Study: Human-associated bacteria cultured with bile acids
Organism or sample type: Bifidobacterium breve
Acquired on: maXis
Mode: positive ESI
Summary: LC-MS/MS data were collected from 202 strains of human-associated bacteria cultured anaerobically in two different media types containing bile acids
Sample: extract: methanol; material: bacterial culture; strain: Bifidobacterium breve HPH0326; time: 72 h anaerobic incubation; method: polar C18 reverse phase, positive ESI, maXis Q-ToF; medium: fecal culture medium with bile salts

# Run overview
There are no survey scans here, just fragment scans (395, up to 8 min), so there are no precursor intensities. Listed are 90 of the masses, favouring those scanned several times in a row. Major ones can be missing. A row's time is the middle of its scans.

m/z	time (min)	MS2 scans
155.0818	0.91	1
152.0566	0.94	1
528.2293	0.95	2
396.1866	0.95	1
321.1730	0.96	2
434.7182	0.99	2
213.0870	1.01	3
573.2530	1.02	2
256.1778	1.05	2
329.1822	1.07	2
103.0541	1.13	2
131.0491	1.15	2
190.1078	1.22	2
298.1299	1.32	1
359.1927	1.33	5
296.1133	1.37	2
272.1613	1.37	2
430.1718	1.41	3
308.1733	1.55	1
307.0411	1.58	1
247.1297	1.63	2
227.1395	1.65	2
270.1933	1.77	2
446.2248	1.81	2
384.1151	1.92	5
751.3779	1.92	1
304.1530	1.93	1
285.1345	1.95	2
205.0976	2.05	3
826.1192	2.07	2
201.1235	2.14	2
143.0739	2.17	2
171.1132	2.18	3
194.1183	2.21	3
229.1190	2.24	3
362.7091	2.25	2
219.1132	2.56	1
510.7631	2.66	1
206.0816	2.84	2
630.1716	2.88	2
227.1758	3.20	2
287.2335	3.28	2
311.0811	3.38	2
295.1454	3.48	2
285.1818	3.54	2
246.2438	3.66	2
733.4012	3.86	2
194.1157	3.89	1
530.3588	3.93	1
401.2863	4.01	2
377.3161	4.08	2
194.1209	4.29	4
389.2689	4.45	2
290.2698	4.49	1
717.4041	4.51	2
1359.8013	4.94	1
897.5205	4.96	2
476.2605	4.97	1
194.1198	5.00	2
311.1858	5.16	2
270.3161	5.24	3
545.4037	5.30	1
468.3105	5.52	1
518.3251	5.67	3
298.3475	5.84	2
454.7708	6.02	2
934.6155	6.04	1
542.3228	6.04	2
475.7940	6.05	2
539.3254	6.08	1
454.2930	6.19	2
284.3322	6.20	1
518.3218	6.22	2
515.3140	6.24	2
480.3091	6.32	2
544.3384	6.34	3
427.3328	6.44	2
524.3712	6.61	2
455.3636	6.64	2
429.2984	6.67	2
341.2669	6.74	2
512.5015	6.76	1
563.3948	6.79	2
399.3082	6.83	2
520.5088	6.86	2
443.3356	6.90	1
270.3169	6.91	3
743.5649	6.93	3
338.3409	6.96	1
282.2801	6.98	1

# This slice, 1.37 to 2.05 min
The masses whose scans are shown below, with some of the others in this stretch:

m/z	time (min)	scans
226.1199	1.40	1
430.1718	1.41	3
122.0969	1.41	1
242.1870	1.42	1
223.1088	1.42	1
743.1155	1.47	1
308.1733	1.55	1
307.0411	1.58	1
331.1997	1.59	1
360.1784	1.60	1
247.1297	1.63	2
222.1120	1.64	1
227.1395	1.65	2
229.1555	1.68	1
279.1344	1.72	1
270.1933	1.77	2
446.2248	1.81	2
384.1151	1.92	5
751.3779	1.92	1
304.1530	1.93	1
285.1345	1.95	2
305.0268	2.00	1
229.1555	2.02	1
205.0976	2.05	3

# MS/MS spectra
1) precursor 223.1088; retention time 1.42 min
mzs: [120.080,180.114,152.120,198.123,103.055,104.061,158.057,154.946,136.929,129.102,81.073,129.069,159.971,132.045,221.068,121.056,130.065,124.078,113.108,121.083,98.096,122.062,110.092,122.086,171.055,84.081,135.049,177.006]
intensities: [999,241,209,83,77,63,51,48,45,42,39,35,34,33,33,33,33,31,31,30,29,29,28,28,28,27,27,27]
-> Ion C11H15N2O3+, likely [M+H]+ of C11H14N2O3; structure open.

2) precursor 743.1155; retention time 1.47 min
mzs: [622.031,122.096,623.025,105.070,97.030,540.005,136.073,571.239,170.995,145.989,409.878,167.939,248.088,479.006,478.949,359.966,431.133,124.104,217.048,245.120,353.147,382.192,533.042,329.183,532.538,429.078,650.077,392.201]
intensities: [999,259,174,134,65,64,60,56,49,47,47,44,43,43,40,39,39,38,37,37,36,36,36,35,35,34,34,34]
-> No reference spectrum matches. No formula scored well. By mass alone: 122.096 C8H12N+, 105.070 C8H9+.

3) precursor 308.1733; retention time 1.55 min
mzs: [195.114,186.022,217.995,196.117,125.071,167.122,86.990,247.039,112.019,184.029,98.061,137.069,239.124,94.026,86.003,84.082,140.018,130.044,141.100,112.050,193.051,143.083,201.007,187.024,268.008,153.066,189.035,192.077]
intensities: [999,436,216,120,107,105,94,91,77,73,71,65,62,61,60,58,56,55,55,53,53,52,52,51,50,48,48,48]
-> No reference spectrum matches. No formula scored well. By mass alone: 112.050 C4H6N3O+, 98.061 C5H8NO+.

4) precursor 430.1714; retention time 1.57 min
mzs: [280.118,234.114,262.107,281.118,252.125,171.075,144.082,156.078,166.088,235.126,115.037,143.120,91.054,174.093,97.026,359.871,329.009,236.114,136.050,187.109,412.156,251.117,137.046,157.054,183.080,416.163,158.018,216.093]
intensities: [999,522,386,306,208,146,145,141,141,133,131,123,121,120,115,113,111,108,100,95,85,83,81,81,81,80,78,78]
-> Ion C19H28NO10+, likely [M+H]+ of C19H27NO10; structure open. This scan alone may not settle the call.

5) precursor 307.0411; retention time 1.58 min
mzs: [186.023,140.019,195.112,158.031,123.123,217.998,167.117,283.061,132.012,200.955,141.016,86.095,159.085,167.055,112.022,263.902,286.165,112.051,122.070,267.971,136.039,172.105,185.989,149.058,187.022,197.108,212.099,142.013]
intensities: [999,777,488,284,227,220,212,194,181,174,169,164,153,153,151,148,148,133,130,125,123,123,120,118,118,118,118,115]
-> Tentative composition C10H15N2O5S2+. This scan alone may not settle the call.

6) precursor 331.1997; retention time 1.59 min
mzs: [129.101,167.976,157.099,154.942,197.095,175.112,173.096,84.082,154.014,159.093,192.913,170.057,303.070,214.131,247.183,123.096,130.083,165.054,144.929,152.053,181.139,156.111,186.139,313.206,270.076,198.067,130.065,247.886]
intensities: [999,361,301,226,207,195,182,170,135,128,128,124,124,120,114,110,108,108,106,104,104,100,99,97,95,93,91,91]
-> Tentative composition C14H27N4O5+. This scan alone may not settle the call.

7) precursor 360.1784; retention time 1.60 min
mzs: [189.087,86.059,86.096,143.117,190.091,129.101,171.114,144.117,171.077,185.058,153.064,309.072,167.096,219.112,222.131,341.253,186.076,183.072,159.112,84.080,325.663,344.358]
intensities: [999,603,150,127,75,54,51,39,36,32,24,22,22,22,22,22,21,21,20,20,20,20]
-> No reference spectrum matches. No formula scored well. By mass alone: 86.096 C5H12N+, 86.059 C4H8NO+. Often a marker: 86.096 (leucine or isoleucine immonium); isomers are possible.

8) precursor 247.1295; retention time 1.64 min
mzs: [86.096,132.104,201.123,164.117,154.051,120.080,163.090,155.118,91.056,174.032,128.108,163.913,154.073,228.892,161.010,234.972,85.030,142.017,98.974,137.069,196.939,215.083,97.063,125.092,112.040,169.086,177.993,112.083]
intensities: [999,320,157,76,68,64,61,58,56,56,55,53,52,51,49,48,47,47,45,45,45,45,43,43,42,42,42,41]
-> Tentative composition C10H19N2O5+. Likely class: Carboxylic acids and derivatives.

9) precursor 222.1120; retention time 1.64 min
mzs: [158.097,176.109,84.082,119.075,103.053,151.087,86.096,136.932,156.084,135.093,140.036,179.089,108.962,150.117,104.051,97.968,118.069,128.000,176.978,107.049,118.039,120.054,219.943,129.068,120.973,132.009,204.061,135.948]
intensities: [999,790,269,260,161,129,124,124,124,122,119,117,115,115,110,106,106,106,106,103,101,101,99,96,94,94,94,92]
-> Ion C12H16NO3+, likely [M+H]+ of C12H15NO3; structure open.

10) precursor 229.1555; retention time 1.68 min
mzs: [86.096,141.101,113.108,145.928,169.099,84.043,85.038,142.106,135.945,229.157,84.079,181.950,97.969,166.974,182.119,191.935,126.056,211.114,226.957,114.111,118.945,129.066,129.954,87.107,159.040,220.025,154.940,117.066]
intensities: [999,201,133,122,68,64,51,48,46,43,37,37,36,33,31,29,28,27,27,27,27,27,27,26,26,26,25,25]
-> Ion C11H21N2O3+, likely [M+H]+ of C11H20N2O3; structure open. This scan alone may not settle the call.

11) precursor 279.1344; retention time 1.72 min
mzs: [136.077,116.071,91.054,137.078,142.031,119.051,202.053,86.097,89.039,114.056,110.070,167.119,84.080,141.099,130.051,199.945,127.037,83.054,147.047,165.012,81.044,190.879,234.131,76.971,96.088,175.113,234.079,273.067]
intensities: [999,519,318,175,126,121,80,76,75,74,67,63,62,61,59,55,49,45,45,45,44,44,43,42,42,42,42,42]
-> Ion formula C14H19N2O4+; adduct and structure open.

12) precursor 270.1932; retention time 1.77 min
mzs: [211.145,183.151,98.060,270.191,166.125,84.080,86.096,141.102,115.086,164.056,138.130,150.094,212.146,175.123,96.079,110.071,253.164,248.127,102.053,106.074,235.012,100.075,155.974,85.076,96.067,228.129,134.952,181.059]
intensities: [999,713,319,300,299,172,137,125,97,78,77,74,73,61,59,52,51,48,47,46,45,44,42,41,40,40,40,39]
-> Tentative composition C12H24N5O2+. This scan alone may not settle the call.

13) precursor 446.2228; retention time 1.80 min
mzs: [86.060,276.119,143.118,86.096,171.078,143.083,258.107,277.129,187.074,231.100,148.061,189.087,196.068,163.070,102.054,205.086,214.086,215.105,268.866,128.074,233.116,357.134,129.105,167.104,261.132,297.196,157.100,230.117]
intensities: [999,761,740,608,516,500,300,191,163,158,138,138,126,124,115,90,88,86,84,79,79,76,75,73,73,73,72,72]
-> Ion C18H32N5O8+, likely [M+H]+ of C18H31N5O8; structure open.

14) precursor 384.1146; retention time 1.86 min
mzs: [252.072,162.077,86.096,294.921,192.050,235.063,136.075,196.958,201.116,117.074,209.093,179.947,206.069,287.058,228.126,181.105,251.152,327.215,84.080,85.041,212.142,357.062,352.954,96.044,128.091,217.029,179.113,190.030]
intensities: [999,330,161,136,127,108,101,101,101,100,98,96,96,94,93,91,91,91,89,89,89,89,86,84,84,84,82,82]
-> Likely S-N6-succinyladenosine, O=C(O)CC(Nc1ncnc2c1ncn2C1OC(CO)C(O)C1O)C(=O)O (C14H17N5O8, [M+H]+).
Ranked candidates for C14H17N5O8 [M+H]+:
S-N6-succinyladenosine, O=C(O)CC(Nc1ncnc2c1ncn2C1OC(CO)C(O)C1O)C(=O)O (81%)
not listed (19%)

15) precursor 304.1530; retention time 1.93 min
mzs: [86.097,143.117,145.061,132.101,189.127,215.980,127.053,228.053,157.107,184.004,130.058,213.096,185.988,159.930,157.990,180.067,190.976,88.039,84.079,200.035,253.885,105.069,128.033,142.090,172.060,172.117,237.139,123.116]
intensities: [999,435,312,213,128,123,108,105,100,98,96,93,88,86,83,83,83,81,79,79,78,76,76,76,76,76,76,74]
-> Tentative composition C17H22NO4+. This scan alone may not settle the call.

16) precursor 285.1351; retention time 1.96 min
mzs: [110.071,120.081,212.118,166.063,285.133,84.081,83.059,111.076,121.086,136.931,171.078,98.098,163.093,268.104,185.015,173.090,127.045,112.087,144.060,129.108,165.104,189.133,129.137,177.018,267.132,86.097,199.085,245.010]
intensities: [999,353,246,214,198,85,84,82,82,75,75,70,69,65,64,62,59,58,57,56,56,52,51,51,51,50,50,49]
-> Ion C15H17N4O2+, likely [M+H]+ of C15H16N4O2; structure open.
Ranked candidates:
CYCLO(-HIS-PHE), O=C1NC(Cc2cnc[nH]2)C(=O)NC1Cc1ccccc1 as [M+H]+ (15%)
Histidinyl-Phenylalanine, NC(Cc1cnc[nH]1)C(=O)NC(Cc1ccccc1)C(=O)O as [M+H-H2O]+ (3%)
not listed (82%)

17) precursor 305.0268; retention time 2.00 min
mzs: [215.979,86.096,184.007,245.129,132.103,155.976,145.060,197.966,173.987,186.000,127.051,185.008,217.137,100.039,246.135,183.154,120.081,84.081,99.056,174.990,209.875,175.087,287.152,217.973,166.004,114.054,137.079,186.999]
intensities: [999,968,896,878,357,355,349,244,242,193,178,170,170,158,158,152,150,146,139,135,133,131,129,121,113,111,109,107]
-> Ion formula C10H13N2O5S2+; adduct and structure open. This scan alone may not settle the call.

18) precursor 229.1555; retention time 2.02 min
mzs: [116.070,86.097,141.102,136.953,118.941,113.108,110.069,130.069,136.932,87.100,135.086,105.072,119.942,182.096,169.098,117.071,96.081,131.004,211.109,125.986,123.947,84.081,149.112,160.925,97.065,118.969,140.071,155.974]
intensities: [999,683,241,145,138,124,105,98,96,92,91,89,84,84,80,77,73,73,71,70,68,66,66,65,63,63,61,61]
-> Ion C11H21N2O3+, likely [M+H]+ of C11H20N2O3; structure open. Likely class: Carboxylic acids and derivatives.
Ranked candidates for C11H20N2O3 [M+H]+:
H-Ile-Pro-OH, CCC(C)C(N)C(=O)N1CCCC1C(=O)O (7%)
Leucylproline, CC(C)CC(N)C(=O)N1CCCC1C(=O)O (7%)
not listed (86%)

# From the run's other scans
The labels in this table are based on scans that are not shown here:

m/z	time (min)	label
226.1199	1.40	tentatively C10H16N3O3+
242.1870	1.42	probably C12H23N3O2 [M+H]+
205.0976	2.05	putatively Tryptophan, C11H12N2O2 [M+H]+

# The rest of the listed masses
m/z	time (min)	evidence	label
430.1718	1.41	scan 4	probably C19H27NO10 [M+H]+
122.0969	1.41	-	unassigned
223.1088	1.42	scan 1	probably C11H14N2O3 [M+H]+
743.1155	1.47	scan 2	unassigned
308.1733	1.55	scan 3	unassigned
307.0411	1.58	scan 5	tentatively C10H15N2O5S2+
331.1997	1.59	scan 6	tentatively C14H27N4O5+
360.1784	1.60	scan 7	unassigned
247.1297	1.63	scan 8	tentatively C10H19N2O5+
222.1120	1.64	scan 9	probably C12H15NO3 [M+H]+
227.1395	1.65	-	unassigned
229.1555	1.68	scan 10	probably C11H20N2O3 [M+H]+
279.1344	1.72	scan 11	probably C14H19N2O4+
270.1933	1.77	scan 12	tentatively C12H24N5O2+
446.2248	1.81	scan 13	probably C18H31N5O8 [M+H]+
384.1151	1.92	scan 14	likely S-N6-succinyladenosine, C14H17N5O8 [M+H]+
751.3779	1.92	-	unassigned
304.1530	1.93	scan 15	tentatively C17H22NO4+
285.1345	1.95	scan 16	probably C15H16N4O2 [M+H]+
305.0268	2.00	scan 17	probably C10H13N2O5S2+
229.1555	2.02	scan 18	probably C11H20N2O3 [M+H]+